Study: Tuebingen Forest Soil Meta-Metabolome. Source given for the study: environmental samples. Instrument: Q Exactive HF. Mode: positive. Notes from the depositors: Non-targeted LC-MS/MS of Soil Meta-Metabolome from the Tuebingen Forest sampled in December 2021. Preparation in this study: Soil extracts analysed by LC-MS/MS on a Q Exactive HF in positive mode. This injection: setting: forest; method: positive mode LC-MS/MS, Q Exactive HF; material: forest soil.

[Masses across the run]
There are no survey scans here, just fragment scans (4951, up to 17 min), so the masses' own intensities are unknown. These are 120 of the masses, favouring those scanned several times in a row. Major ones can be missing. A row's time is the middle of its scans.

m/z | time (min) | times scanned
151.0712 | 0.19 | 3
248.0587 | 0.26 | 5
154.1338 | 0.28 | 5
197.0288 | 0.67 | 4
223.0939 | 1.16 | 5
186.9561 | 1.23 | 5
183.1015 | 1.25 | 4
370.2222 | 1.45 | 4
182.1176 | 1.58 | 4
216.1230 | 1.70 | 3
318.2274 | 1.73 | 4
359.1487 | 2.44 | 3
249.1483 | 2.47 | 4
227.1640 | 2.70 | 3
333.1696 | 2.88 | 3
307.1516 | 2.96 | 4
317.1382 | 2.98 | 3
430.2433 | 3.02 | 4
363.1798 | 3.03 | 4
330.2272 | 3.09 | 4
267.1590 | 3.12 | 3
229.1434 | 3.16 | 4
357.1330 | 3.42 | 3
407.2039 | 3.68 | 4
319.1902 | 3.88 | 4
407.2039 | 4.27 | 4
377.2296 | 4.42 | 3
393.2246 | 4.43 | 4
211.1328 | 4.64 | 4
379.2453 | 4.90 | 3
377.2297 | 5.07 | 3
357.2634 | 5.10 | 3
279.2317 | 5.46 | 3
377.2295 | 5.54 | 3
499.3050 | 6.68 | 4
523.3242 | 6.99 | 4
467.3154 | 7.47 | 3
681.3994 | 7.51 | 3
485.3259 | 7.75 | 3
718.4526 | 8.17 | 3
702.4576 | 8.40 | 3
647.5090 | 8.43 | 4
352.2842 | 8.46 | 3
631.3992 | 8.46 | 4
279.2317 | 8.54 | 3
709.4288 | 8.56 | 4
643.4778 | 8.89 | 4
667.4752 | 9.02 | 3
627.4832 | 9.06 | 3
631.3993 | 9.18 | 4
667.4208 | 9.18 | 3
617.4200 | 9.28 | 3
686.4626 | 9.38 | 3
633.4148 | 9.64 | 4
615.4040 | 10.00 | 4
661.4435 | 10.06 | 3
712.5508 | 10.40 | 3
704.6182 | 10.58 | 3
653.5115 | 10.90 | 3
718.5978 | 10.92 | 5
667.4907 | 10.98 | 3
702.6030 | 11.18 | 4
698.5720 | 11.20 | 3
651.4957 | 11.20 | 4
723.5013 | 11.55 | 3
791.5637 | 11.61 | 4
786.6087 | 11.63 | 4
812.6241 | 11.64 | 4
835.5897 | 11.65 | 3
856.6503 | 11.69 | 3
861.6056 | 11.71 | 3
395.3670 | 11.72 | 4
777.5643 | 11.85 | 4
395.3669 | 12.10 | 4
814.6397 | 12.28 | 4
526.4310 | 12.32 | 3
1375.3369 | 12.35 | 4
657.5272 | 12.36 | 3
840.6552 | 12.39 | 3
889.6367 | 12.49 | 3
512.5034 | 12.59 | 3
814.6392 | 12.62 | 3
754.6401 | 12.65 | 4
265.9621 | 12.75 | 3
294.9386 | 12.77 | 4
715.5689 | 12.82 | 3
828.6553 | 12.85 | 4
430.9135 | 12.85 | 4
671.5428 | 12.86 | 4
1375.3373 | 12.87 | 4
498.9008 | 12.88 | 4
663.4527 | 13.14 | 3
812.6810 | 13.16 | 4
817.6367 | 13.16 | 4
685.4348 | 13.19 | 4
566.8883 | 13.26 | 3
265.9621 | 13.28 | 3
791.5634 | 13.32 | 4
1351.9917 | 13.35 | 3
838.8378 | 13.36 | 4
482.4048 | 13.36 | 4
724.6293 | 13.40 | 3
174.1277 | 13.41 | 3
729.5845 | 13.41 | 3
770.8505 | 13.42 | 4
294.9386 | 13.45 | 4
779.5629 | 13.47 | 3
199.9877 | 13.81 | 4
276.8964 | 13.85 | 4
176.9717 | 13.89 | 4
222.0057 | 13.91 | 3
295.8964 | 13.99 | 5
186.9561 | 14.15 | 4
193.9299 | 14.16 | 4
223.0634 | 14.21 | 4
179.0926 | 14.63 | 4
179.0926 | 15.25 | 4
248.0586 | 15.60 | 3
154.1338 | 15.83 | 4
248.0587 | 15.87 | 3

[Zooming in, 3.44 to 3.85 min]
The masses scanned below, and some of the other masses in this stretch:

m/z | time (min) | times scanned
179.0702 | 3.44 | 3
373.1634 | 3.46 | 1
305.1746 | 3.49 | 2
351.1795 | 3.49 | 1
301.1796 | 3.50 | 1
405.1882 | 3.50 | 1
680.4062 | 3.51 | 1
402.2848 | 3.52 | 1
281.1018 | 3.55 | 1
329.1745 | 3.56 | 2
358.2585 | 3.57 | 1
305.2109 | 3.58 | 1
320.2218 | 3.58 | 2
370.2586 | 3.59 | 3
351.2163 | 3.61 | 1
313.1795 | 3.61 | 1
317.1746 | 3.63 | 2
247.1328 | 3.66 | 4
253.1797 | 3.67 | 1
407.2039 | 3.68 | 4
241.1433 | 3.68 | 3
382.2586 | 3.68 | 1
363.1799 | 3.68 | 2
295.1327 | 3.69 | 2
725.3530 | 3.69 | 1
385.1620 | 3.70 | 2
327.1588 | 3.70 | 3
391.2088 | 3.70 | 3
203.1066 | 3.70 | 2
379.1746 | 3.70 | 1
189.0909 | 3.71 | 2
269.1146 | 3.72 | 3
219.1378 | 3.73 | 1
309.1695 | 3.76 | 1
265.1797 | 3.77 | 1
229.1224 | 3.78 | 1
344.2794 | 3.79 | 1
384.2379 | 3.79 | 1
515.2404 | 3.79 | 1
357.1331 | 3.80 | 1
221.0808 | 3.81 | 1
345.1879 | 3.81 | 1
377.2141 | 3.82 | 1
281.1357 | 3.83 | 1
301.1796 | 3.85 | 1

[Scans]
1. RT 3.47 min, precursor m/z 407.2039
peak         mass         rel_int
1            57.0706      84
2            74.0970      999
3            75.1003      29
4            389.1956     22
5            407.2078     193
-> Likely formula C20H32O7 ([M+Na]+, ion C20H32NaO7+). Much of the strong signal is not assigned to this ion.

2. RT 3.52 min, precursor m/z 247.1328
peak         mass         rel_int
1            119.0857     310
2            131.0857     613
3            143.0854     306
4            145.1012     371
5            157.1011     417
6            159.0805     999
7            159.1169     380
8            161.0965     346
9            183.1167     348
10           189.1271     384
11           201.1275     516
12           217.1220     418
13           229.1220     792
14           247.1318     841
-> Composition C15H19O3+; not identified further.
Fragment ions:
- 247.1318 precursor
- 229.1220 C15H17O2+ loss of H2O
- 217.1220 C14H17O2+ loss of CH2O
- 201.1275 C14H17O+ loss of CH2O2
- 189.1271 C13H17O+ loss of C2H2O2
- 183.1167 C14H15+ loss of CH2O2 + H2O
- 161.0965 C11H13O+ loss of C4H6O2
- 159.0805 C11H11O+ loss of C4H8O2
- 143.0854 C11H11+
- 119.0857 C9H11+

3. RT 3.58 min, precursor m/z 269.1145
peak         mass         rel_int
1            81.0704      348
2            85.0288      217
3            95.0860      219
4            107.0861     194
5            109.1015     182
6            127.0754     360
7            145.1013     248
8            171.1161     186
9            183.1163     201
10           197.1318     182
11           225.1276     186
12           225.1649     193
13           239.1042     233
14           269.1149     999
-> Composition C15H18NaO3+; not identified further. This ion alone may not settle the call.
Fragment ions:
- 269.1149 precursor
- 239.1042 C14H16NaO2+ loss of CH2O
- 183.1163 C14H15+ loss of CH3NaO3
- 127.0754 C7H11O2+
- 109.1015 C8H13+
- 107.0861 C8H11+
- 95.0860 C7H11+
- 85.0288 C4H5O2+
- 81.0704 C6H9+

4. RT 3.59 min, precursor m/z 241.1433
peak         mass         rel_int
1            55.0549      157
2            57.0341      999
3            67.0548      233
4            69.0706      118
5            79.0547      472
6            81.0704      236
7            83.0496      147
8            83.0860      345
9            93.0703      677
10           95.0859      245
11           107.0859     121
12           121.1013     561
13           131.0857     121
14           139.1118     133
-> Composition C13H21O4+; not identified further.
Fragment ions:
- 139.1118 C9H15O+
- 107.0859 C8H11+
- 95.0859 C7H11+
- 93.0703 C7H9+
- 83.0860 C6H11+
- 83.0496 C5H7O+
- 81.0704 C6H9+
- 79.0547 C6H7+
- 69.0706 C5H9+
- 67.0548 C5H7+
- 57.0341 C3H5O+
- 55.0549 C4H7+

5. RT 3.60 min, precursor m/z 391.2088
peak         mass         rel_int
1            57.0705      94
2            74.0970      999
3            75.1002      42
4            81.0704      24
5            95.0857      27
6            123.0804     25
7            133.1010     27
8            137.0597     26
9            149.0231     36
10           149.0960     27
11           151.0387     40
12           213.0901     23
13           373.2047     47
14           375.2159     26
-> Likely formula C20H32O6 ([M+Na]+, ion C20H32NaO6+). Much of the strong signal is not assigned to this ion.

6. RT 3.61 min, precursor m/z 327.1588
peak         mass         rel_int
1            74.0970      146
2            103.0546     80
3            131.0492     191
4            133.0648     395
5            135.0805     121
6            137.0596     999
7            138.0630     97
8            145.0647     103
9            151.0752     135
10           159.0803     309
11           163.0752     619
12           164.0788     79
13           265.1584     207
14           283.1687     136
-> Composition C20H23O4+; not identified further.
Fragment ions:
- 283.1687 C19H23O2+ loss of CO2
- 265.1584 C19H21O+ loss of CH2O3
- 163.0752 C10H11O2+
- 159.0803 C11H11O+
- 151.0752 C9H11O2+
- 145.0647 C10H9O+
- 137.0596 C8H9O2+
- 135.0805 C9H11O+
- 133.0648 C9H9O+
- 131.0492 C9H7O+
- 103.0546 C8H7+

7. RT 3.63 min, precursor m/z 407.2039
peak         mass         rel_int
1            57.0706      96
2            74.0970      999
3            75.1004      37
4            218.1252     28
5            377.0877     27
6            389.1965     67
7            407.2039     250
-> Tentative composition C20H32NaO7+. This ion alone may not settle the call. Much of the strong signal is not assigned to this ion.

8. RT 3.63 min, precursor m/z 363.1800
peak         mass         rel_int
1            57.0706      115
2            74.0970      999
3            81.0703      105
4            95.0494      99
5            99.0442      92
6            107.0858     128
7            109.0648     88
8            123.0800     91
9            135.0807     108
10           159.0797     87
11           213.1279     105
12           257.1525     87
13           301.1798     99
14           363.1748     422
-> Composition C20H27O6+; not identified further. Much of the strong signal is not assigned to this ion.

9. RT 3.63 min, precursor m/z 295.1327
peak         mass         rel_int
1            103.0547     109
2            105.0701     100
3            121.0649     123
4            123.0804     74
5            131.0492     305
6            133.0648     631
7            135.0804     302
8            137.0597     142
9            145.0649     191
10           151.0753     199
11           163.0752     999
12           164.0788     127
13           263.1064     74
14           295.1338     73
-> Composition C19H19O3+; not identified further.
Fragment ions:
- 295.1338 precursor
- 263.1064 C18H15O2+ loss of CH4O
- 163.0752 C10H11O2+
- 151.0753 C9H11O2+
- 145.0649 C10H9O+
- 137.0597 C8H9O2+
- 135.0804 C9H11O+
- 133.0648 C9H9O+
- 131.0492 C9H7O+
- 123.0804 C8H11O+
- 121.0649 C8H9O+
- 105.0701 C8H9+
- 103.0547 C8H7+

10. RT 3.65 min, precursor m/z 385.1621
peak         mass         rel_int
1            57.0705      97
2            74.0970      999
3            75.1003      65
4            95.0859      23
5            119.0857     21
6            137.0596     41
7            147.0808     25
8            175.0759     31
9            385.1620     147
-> Composition C20H26NaO6+; not identified further. This ion alone may not settle the call. Much of the strong signal is not assigned to this ion.

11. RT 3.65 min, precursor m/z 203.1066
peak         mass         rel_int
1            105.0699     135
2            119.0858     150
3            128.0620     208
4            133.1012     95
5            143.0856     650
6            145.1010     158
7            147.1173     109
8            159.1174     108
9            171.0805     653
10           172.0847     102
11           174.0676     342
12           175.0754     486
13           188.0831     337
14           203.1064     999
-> Composition C13H15O2+; not identified further.
Fragment ions:
- 203.1064 precursor
- 188.0831 C12H12O2+•
- 175.0754 C11H11O2+ loss of C2H4
- 174.0676 C11H10O2+•
- 171.0805 C12H11O+ loss of CH4O
- 143.0856 C11H11+ loss of C2H4O2
- 128.0620 C10H8+•
- 119.0858 C9H11+ loss of C4H4O2
- 105.0699 C8H9+ loss of C5H6O2

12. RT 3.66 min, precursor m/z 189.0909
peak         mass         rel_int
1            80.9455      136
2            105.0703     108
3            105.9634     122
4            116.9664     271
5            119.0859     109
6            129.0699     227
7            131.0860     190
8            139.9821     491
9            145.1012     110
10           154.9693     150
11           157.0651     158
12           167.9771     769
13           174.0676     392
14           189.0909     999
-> Tentative composition C12H13O2+.

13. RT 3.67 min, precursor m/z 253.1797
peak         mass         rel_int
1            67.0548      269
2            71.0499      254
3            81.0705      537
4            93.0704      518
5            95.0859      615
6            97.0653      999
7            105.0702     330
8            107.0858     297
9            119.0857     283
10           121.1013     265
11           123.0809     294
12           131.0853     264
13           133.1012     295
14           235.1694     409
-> Composition C15H25O3+; not identified further.
Fragment ions:
- 235.1694 C15H23O2+ loss of H2O
- 123.0809 C8H11O+
- 119.0857 C9H11+
- 107.0858 C8H11+
- 105.0702 C8H9+
- 97.0653 C6H9O+
- 95.0859 C7H11+
- 93.0704 C7H9+
- 81.0705 C6H9+
- 71.0499 C4H7O+
- 67.0548 C5H7+

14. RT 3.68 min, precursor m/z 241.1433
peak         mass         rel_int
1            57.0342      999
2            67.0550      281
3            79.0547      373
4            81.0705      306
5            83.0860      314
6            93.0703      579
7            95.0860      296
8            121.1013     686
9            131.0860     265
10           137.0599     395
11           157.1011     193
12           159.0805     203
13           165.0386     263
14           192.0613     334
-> Likely formula C13H20O4 ([M+H]+, ion C13H21O4+).
Fragment ions:
- 159.0805 C11H11O+
- 137.0599 C8H9O2+
- 95.0860 C7H11+
- 93.0703 C7H9+
- 83.0860 C6H11+
- 81.0705 C6H9+
- 79.0547 C6H7+
- 67.0550 C5H7+
- 57.0342 C3H5O+

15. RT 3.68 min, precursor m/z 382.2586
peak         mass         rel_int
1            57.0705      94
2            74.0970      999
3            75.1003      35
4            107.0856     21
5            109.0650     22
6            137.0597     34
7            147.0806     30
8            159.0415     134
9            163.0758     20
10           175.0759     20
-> Tentative composition C21H36NO5+.
Fragment ions:
- 74.0970 C4H12N+
- 57.0705 C4H9+

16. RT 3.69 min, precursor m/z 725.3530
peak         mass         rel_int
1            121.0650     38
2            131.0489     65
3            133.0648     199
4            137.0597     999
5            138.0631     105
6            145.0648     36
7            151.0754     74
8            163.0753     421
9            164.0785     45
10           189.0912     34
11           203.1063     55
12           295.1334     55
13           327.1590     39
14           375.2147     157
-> Composition C40H53O12+; not identified further.
Fragment ions:
- 295.1334 C19H19O3+
- 203.1063 C13H15O2+
- 163.0753 C10H11O2+
- 151.0754 C9H11O2+
- 137.0597 C8H9O2+
- 133.0648 C9H9O+
- 131.0489 C9H7O+

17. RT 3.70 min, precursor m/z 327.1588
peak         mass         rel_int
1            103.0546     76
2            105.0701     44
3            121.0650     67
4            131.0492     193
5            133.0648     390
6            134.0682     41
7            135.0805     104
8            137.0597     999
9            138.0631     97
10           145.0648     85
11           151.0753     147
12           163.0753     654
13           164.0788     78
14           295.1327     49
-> Composition C20H23O4+; not identified further.
Fragment ions:
- 295.1327 C19H19O3+ loss of CH4O
- 163.0753 C10H11O2+
- 151.0753 C9H11O2+
- 145.0648 C10H9O+
- 137.0597 C8H9O2+
- 135.0805 C9H11O+
- 133.0648 C9H9O+
- 131.0492 C9H7O+
- 121.0650 C8H9O+
- 105.0701 C8H9+
- 103.0546 C8H7+

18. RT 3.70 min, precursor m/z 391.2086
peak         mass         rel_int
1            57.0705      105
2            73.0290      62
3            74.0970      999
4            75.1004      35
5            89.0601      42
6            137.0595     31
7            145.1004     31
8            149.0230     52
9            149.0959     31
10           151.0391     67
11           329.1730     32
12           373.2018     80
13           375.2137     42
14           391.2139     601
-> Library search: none. Formula: undetermined. Small ions: 74.0970 C4H12N+.

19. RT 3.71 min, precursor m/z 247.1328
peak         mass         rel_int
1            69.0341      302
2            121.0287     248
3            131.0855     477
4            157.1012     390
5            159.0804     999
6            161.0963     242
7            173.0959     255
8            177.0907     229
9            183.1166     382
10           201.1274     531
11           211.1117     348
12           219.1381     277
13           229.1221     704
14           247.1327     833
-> Composition C15H19O3+; not identified further.
Fragment ions:
- 247.1327 precursor
- 229.1221 C15H17O2+ loss of H2O
- 219.1381 C14H19O2+ loss of CO
- 211.1117 C15H15O+ loss of 2 H2O
- 201.1274 C14H17O+ loss of CH2O2
- 183.1166 C14H15+ loss of CH2O2 + H2O
- 177.0907 C11H13O2+ loss of C4H6O
- 173.0959 C12H13O+ loss of C3H6O2
- 161.0963 C11H13O+ loss of C4H6O2
- 159.0804 C11H11O+ loss of C4H8O2
- 121.0287 C7H5O2+
- 69.0341 C4H5O+

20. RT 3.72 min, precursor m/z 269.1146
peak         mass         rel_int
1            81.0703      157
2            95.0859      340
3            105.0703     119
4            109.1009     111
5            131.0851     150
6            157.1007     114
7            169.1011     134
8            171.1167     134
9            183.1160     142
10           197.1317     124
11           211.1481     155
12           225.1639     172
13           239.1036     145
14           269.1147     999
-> Composition C15H18NaO3+; not identified further. This ion alone may not settle the call.
Fragment ions:
- 269.1147 precursor
- 239.1036 C14H16NaO2+ loss of CH2O
- 169.1011 C13H13+
- 109.1009 C8H13+
- 105.0703 C8H9+
- 95.0859 C7H11+
- 81.0703 C6H9+

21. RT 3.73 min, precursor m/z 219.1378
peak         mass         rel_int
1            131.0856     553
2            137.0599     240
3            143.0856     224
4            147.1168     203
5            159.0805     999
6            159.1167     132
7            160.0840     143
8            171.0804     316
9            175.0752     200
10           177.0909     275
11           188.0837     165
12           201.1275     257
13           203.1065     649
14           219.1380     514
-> Composition C14H19O2+; not identified further.
Fragment ions:
- 219.1380 precursor
- 203.1065 C13H15O2+ loss of CH4
- 201.1275 C14H17O+ loss of H2O
- 177.0909 C11H13O2+ loss of C3H6
- 175.0752 C11H11O2+ loss of C3H8
- 171.0804 C12H11O+
- 159.0805 C11H11O+ loss of C3H8O
- 143.0856 C11H11+ loss of C3H8O2
- 137.0599 C8H9O2+ loss of C6H10

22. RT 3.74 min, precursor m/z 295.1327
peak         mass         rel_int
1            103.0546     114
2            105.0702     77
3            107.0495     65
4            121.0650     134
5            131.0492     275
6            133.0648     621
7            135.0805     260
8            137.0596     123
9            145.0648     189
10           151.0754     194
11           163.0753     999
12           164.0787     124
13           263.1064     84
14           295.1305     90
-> Composition C19H19O3+; not identified further.
Fragment ions:
- 295.1305 precursor
- 263.1064 C18H15O2+ loss of CH4O
- 163.0753 C10H11O2+
- 151.0754 C9H11O2+
- 145.0648 C10H9O+
- 137.0596 C8H9O2+
- 135.0805 C9H11O+
- 133.0648 C9H9O+
- 131.0492 C9H7O+
- 121.0650 C8H9O+
- 107.0495 C7H7O+
- 105.0702 C8H9+
- 103.0546 C8H7+

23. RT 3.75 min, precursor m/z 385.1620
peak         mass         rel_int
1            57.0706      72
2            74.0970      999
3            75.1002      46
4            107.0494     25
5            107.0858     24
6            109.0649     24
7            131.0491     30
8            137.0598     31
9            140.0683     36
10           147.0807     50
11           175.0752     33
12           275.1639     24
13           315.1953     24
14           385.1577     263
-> Composition C20H26NaO6+; not identified further. This ion alone may not settle the call. Much of the strong signal is not assigned to this ion.

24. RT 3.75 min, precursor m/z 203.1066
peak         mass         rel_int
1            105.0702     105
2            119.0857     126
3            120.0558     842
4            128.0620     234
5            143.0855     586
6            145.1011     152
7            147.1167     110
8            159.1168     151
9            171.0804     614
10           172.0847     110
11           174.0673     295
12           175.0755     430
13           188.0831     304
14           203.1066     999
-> Composition C13H15O2+; not identified further.
Fragment ions:
- 203.1066 precursor
- 188.0831 C12H12O2+•
- 175.0755 C11H11O2+ loss of C2H4
- 174.0673 C11H10O2+•
- 171.0804 C12H11O+ loss of CH4O
- 143.0855 C11H11+ loss of C2H4O2
- 128.0620 C10H8+•
- 119.0857 C9H11+ loss of C4H4O2
- 105.0702 C8H9+ loss of C5H6O2

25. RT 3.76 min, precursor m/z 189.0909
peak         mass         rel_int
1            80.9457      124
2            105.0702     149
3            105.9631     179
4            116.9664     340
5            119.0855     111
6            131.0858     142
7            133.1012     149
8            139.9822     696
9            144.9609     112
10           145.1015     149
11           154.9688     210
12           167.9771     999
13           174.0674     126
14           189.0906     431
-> Composition C12H13O2+; not identified further. A better scan would help confirm this. Much of the strong signal is not assigned to this ion.

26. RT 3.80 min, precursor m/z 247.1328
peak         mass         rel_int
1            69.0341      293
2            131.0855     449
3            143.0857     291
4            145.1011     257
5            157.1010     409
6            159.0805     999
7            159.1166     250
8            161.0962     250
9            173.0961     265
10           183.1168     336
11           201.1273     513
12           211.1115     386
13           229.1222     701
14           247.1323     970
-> Composition C15H19O3+; not identified further.
Fragment ions:
- 247.1323 precursor
- 229.1222 C15H17O2+ loss of H2O
- 211.1115 C15H15O+ loss of 2 H2O
- 201.1273 C14H17O+ loss of CH2O2
- 183.1168 C14H15+ loss of CH2O2 + H2O
- 173.0961 C12H13O+ loss of C3H6O2
- 161.0962 C11H13O+ loss of C4H6O2
- 159.0805 C11H11O+ loss of C4H8O2
- 143.0857 C11H11+
- 69.0341 C4H5O+

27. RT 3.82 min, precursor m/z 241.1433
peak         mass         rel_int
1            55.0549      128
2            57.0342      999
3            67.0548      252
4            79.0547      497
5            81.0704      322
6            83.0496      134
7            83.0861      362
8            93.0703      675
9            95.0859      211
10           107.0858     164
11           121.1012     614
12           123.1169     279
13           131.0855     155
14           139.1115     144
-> Composition C13H21O4+; not identified further.
Fragment ions:
- 139.1115 C9H15O+
- 107.0858 C8H11+
- 95.0859 C7H11+
- 93.0703 C7H9+
- 83.0861 C6H11+
- 83.0496 C5H7O+
- 81.0704 C6H9+
- 79.0547 C6H7+
- 67.0548 C5H7+
- 57.0342 C3H5O+
- 55.0549 C4H7+

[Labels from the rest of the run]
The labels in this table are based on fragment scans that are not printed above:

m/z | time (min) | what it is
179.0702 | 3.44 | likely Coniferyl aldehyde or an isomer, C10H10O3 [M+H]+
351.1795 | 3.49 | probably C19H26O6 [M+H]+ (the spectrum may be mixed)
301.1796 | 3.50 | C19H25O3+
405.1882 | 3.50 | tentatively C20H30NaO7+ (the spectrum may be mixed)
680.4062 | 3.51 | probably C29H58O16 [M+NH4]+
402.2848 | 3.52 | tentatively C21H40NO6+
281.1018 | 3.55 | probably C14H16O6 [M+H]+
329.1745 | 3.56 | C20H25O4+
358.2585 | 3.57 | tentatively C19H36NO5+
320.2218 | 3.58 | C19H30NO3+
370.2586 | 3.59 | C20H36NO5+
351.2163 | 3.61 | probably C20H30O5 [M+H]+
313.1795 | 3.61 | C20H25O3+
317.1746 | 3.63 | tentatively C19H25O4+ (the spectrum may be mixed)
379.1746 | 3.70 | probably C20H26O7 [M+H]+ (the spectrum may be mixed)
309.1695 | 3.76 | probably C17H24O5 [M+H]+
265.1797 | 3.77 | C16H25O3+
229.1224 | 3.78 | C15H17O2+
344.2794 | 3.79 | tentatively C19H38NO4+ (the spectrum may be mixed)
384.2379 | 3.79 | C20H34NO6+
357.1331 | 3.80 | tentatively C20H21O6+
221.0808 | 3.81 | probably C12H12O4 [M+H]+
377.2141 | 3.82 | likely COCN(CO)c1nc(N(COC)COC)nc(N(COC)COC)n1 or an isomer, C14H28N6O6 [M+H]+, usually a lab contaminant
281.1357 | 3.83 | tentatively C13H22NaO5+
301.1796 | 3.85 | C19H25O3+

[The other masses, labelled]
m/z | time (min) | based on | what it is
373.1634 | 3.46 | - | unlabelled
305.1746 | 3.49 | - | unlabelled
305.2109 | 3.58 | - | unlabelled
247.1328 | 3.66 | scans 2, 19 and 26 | C15H19O3+
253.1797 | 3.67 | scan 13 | C15H25O3+
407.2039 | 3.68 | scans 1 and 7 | probably C20H32O7 [M+Na]+ (the spectrum may be mixed)
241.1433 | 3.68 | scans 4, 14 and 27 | probably C13H20O4 [M+H]+
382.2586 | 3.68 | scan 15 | tentatively C21H36NO5+
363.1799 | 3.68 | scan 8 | probably C20H27O6+ (the spectrum may be mixed)
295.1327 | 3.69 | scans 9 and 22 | C19H19O3+
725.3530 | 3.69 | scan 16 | C40H53O12+
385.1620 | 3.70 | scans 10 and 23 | probably C20H26NaO6+ (the spectrum may be mixed)
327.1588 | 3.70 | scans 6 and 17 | C20H23O4+
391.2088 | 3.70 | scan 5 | probably C20H32O6 [M+Na]+ (the spectrum may be mixed)
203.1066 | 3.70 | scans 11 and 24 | C13H15O2+
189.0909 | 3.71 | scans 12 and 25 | tentatively C12H13O2+
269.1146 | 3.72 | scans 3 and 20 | probably C15H18NaO3+
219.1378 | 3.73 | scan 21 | C14H19O2+
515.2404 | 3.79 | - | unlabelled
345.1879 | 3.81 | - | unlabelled